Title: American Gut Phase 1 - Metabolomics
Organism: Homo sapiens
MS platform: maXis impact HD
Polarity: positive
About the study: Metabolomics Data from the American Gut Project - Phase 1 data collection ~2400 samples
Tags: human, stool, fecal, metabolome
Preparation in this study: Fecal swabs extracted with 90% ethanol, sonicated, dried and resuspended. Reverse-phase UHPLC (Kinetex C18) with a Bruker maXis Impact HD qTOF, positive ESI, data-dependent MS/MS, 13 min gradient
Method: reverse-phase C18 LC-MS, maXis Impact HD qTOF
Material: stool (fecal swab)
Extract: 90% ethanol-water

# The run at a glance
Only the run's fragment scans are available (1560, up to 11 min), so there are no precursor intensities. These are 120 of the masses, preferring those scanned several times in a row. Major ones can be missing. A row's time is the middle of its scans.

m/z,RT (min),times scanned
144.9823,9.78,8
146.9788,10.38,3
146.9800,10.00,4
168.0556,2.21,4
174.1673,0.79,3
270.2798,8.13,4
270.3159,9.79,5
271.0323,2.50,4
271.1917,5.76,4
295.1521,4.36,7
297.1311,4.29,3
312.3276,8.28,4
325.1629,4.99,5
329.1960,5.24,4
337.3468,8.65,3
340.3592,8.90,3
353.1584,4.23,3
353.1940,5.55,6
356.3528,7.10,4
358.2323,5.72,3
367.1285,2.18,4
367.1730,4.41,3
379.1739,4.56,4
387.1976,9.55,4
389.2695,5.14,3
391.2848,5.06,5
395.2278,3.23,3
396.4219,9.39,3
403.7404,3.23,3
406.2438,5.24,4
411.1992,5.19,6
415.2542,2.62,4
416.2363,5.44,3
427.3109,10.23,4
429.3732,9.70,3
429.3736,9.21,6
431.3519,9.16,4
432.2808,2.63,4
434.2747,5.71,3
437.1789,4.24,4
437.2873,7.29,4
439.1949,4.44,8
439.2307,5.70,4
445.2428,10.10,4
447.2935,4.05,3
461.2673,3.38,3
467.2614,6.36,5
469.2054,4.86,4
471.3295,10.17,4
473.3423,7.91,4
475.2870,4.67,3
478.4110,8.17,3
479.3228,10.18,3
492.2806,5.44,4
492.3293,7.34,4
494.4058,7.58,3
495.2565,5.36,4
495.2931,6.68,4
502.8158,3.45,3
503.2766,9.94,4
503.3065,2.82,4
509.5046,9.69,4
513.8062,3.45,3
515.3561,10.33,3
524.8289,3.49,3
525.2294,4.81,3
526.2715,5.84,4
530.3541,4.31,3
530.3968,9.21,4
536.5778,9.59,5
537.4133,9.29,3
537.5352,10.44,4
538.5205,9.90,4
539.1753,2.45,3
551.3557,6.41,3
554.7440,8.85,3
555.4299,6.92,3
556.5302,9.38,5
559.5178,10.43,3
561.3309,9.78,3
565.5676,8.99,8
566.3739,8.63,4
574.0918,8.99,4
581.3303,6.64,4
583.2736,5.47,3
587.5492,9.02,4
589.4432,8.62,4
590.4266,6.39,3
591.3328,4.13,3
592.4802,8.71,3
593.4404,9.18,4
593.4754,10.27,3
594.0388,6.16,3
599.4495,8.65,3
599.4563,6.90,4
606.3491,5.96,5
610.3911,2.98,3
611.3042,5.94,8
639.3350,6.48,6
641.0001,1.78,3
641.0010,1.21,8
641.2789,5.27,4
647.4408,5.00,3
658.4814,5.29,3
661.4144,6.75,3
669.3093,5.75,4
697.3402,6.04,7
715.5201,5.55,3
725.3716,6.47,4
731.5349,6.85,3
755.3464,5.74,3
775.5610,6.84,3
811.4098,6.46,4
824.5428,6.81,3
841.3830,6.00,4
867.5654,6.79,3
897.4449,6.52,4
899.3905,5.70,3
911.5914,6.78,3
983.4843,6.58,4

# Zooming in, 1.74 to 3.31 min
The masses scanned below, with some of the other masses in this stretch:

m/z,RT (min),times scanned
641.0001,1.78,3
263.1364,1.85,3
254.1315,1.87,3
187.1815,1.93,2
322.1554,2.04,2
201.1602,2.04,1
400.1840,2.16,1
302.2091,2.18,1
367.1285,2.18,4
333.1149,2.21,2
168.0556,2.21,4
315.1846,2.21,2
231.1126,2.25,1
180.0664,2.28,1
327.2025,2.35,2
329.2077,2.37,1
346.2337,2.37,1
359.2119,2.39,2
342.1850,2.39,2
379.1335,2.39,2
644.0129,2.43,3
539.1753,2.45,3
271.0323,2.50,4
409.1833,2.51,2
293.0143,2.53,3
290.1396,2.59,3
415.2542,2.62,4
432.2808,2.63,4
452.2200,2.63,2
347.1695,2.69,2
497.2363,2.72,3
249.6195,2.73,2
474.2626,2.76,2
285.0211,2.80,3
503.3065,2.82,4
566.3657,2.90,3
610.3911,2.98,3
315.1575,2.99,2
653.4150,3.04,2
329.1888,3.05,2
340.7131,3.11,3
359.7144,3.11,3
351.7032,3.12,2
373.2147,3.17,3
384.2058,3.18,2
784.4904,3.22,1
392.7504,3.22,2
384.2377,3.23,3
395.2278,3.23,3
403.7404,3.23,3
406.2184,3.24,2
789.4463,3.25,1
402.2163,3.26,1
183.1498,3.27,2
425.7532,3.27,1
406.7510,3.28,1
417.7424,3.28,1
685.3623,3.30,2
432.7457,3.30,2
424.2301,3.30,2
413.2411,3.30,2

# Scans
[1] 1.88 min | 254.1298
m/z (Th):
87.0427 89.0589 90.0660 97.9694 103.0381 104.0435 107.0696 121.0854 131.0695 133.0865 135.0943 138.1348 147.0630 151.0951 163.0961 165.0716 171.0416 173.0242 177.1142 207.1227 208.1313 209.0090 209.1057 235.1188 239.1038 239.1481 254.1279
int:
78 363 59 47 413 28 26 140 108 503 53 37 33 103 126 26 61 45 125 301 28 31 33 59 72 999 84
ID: Unassigned.

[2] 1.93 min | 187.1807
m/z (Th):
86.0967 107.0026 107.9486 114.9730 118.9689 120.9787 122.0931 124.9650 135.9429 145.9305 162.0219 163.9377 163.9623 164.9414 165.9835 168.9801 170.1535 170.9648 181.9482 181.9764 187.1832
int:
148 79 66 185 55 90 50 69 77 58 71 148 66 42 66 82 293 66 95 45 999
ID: Precursor loses NH3 to 170.1535. By mass alone: 86.0967 C5H12N+. Commonly read as 86.0967 (leucine or isoleucine immonium), though other structures fit.

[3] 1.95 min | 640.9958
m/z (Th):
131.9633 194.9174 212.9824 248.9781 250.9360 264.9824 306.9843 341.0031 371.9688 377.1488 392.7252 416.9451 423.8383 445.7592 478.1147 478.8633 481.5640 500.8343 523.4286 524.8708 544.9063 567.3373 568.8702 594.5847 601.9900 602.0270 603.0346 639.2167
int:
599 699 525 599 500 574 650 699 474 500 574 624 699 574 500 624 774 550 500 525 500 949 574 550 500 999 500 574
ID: Reads as inorganic or metal-containing ion. (p = 0.65)

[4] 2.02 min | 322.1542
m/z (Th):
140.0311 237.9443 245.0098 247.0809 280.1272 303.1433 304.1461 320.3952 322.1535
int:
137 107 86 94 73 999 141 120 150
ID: Tentative composition C19H20N3O2+. This scan alone may not settle the call.

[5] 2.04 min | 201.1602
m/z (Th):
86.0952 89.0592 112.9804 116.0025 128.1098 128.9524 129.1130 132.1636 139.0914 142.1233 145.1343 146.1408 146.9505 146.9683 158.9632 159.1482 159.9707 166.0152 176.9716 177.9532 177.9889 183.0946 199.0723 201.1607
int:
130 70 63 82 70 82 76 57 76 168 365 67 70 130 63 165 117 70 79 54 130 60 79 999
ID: Ion C10H21N2O2+, likely [M+H]+ of C10H20N2O2; structure open.

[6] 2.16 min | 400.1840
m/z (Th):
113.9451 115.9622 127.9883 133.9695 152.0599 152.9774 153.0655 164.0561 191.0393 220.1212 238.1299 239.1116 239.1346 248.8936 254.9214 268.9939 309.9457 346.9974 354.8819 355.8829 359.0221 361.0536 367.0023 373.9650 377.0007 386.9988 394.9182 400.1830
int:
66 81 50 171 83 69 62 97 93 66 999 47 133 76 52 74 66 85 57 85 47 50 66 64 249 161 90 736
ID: Ion C19H27N3NaO5+, likely [M+Na]+ of C19H27N3O5; structure open. Another ion of the same compound would help confirm this. (p = 0.71)

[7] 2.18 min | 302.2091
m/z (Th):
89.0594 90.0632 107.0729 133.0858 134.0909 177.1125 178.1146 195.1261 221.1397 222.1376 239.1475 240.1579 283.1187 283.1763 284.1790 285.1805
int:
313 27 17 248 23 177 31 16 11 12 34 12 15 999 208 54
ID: Tentative composition C14H28N3O4+. This scan alone may not settle the call. Some main peaks are unassigned, so the spectrum may be mixed.

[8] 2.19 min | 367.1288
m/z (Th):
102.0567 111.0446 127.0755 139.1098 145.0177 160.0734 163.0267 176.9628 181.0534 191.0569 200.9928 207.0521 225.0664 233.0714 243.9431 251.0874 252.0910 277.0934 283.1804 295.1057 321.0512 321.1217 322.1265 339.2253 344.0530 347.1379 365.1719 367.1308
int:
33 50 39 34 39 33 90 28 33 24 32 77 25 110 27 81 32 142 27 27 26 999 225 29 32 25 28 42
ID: Tentative composition C20H19N2O5+. This scan alone may not settle the call. (p = 0.80)

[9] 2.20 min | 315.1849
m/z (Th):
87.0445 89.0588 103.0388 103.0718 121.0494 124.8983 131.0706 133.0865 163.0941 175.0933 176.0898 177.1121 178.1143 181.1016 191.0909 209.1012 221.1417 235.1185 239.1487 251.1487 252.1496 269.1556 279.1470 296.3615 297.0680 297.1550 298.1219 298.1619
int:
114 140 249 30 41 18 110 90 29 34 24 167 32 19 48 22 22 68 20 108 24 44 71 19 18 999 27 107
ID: Reads as magnesium adduct ion (MgC15H31O3S+). (p = 0.50)

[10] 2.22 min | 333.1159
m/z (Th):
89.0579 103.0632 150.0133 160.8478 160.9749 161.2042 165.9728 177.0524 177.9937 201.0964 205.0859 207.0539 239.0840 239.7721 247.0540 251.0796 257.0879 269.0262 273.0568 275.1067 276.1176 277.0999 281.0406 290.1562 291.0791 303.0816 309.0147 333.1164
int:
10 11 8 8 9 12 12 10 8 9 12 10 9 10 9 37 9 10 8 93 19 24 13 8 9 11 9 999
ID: Tentative composition C12H22NaO9+. This scan alone may not settle the call.

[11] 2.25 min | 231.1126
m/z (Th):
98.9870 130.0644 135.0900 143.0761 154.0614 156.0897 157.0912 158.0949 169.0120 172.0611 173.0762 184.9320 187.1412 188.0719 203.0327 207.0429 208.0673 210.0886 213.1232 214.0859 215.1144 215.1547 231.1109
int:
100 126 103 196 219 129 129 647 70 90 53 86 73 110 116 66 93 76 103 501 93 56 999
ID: Ion C13H15N2O2+, likely [M+H]+ of C13H14N2O2; structure open.

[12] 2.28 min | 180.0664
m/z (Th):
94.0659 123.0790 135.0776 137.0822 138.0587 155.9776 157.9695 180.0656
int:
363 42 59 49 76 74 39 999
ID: Tentatively 4-Acetamidobenzoic acid, CC(=O)Nc1ccc(C(=O)O)cc1 (C9H9NO3, [M+H]+). (p = 0.61).
Structure candidates for C9H9NO3 [M+H]+, most likely first:
  4-Acetamidobenzoic acid, CC(=O)Nc1ccc(C(=O)O)cc1 (61%)
  none of these (39%)

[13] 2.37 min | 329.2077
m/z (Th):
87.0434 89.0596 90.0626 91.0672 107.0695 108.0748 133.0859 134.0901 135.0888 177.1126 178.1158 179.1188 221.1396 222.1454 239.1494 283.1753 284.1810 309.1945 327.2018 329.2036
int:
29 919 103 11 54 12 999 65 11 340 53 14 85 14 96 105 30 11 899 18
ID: By mass alone: 107.0695 C4H11O3+, 89.0596 C4H9O2+. Commonly read as 89.0596 (polyethylene glycol unit), though other structures fit.

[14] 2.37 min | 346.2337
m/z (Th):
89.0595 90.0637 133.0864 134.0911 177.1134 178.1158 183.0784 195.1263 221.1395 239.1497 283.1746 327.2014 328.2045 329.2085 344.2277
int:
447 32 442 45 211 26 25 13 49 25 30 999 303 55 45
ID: By mass alone: 89.0595 C4H9O2+. Commonly read as 89.0595 (polyethylene glycol unit), though other structures fit.

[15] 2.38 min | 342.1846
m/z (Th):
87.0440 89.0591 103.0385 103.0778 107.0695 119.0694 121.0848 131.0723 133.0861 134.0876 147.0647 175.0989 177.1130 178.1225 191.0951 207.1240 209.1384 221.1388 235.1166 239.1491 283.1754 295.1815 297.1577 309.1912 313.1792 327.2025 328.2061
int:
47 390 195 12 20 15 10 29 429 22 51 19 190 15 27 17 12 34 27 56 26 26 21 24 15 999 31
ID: Reads as magnesium adduct ion (MgC18H28N3S+). (p = 0.64)

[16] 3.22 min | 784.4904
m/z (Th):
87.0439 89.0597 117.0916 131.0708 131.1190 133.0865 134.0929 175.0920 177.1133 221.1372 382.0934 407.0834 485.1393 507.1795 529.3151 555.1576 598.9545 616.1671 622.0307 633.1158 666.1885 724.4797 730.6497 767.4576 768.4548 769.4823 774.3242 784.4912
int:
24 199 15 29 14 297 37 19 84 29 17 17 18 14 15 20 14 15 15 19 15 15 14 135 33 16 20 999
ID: [M+NH4]+ of C34H70O18, probably HO-PEG17-OH, OCCOCCOCCOCCOCCOCCOCCOCCOCCOCCOCCOCCOCCOCCOCCOCCOCCO. (p = 0.76). Class: Organooxygen compounds.
Structure candidates for C34H70O18 [M+NH4]+, most likely first:
  HO-PEG17-OH, OCCOCCOCCOCCOCCOCCOCCOCCOCCOCCOCCOCCOCCOCCOCCOCCOCCO (76%)
  none of these (24%)

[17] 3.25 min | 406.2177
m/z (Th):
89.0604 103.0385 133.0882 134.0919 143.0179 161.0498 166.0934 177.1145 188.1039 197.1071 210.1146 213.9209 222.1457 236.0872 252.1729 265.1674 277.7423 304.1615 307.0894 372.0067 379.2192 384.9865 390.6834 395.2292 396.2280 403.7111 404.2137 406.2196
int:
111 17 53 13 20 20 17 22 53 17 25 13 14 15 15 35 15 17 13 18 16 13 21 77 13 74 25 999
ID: By mass alone: 103.0385 C4H7O3+, 89.0604 C4H9O2+. Commonly read as 89.0604 (polyethylene glycol unit), though other structures fit.

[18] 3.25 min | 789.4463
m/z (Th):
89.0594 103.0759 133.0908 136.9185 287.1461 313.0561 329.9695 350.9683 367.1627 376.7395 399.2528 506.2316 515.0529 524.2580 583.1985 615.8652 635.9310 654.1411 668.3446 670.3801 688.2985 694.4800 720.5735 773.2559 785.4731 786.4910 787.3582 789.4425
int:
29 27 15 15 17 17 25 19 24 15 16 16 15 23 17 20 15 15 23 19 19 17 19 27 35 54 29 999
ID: Appears at about the same time as scan 16, and together they fit one molecule, C34H70O18, as [M+NH4]+ there and [M+Na]+ here. So this ion is probably C34H70NaO18+.

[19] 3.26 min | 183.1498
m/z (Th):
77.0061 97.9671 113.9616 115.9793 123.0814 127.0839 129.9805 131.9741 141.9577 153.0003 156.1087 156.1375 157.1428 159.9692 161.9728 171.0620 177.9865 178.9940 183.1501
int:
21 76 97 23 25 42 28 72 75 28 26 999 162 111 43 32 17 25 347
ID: Ion C10H19N2O+, likely [M+H]+ of C10H18N2O; structure open. This scan alone may not settle the call. (p = 0.85)

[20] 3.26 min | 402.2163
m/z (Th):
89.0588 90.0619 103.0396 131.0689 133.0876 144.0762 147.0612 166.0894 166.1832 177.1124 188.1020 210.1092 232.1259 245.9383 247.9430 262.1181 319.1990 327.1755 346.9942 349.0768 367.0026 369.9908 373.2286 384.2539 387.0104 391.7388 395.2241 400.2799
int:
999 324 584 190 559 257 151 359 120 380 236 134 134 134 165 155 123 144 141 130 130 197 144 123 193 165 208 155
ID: By mass alone: 144.0762 C5H10N3O2+, 103.0396 C4H7O3+, 89.0588 C4H9O2+. Commonly read as 89.0588 (polyethylene glycol unit), though other structures fit.

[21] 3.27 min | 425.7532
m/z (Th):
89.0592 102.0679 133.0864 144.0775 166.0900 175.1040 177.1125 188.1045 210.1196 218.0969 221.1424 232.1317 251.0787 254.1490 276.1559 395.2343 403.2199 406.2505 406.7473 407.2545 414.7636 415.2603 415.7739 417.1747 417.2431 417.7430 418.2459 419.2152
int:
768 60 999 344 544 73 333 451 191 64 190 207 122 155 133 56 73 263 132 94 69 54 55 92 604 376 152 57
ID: By mass alone: 89.0592 C4H9O2+. Commonly read as 89.0592 (polyethylene glycol unit), though other structures fit.

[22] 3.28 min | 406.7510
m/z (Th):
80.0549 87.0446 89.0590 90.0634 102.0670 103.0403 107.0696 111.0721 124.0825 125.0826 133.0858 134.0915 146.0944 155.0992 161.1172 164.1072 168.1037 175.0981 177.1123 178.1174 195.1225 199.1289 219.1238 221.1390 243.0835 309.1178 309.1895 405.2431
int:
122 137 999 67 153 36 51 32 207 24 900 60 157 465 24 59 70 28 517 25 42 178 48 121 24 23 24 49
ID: By mass alone: 164.1072 C10H14NO+, 107.0696 C4H11O3+, 89.0590 C4H9O2+, 87.0446 C4H7O2+. Commonly read as 89.0590 (polyethylene glycol unit), though other structures fit.

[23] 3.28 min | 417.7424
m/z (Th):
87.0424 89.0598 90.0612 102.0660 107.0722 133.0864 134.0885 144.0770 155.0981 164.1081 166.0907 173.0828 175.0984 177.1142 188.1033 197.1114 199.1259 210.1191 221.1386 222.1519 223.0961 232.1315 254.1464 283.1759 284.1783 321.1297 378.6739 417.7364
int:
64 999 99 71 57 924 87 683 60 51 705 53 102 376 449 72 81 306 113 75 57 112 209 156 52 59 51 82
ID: By mass alone: 89.0598 C4H9O2+. Commonly read as 89.0598 (polyethylene glycol unit), though other structures fit.

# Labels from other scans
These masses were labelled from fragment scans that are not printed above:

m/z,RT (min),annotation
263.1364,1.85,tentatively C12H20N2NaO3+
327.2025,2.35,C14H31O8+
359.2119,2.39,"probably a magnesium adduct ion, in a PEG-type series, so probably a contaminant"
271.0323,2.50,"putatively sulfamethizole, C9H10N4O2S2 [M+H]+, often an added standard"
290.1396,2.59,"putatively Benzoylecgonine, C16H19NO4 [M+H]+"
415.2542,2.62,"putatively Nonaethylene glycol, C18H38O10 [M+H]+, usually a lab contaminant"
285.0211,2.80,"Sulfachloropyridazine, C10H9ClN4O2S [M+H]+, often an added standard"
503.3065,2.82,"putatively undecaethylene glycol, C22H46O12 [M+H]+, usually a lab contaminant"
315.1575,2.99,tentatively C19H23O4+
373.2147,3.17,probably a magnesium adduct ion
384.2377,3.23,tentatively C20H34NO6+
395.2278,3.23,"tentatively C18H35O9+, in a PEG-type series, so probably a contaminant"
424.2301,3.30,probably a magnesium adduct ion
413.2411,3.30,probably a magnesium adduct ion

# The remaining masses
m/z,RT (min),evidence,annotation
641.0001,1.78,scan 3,probably an inorganic or metal-containing ion
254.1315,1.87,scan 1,no label
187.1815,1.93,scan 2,no label
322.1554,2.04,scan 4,tentatively C19H20N3O2+
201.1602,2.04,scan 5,probably C10H20N2O2 [M+H]+
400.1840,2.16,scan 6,probably C19H27N3O5 [M+Na]+
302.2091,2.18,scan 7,tentatively C14H28N3O4+ (the spectrum may be mixed)
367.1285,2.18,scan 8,tentatively C20H19N2O5+
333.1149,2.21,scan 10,tentatively C12H22NaO9+
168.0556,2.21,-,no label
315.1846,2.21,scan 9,"probably a magnesium adduct ion, in a PEG-type series, so probably a contaminant"
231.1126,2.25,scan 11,probably C13H14N2O2 [M+H]+
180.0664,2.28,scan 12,"tentatively 4-Acetamidobenzoic acid, C9H9NO3 [M+H]+"
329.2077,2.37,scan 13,no label
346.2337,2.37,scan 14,no label
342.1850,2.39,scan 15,"probably a magnesium adduct ion, in a PEG-type series, so probably a contaminant"
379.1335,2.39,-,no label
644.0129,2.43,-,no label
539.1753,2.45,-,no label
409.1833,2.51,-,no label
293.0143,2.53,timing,"probably [M+Na]+ of the molecule that gives 271.0323 (putatively sulfamethizole), often an added standard"
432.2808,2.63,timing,"probably [M+NH4]+ of the molecule that gives 415.2542 (putatively Nonaethylene glycol), usually a lab contaminant"
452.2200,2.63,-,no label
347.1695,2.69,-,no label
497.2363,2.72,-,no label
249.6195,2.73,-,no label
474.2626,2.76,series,"likely a PEG-type polymer or detergent, one of a series with steps of C2H4O"
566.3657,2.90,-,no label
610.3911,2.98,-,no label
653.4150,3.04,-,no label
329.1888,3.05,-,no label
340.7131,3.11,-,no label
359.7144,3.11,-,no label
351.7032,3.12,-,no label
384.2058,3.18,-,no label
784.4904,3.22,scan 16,"likely HO-PEG17-OH, C34H70O18 [M+NH4]+, usually a lab contaminant"
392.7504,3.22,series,"likely a PEG-type polymer or detergent, one of a series with steps of C2H4O"
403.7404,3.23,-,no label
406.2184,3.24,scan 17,no label
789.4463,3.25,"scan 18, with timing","probably [M+Na]+ of the molecule that gives 784.4904 (likely HO-PEG17-OH), usually a lab contaminant"
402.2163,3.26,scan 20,no label
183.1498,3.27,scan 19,probably C10H18N2O [M+H]+
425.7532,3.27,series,"likely a PEG-type polymer or detergent, one of a series with steps of C2H4O"
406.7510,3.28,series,"likely a PEG-type polymer or detergent, one of a series with steps of C2H4O"
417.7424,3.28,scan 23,no label
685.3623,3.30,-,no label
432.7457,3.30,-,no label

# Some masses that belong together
- At 2.50 min, 2 masses probably come from one molecule, putatively sulfamethizole (C9H10N4O2S2), often an added standard: 271.0323 [M+H]+ and 293.0143 [M+Na]+.
- At 2.62 min, 2 masses probably come from one molecule, putatively Nonaethylene glycol (C18H38O10), usually a lab contaminant: 415.2542 [M+H]+ and 432.2808 [M+NH4]+.
- At 3.22 min, 2 masses probably come from one molecule, likely HO-PEG17-OH (C34H70O18), usually a lab contaminant: 784.4904 [M+NH4]+ and 789.4463 [M+Na]+.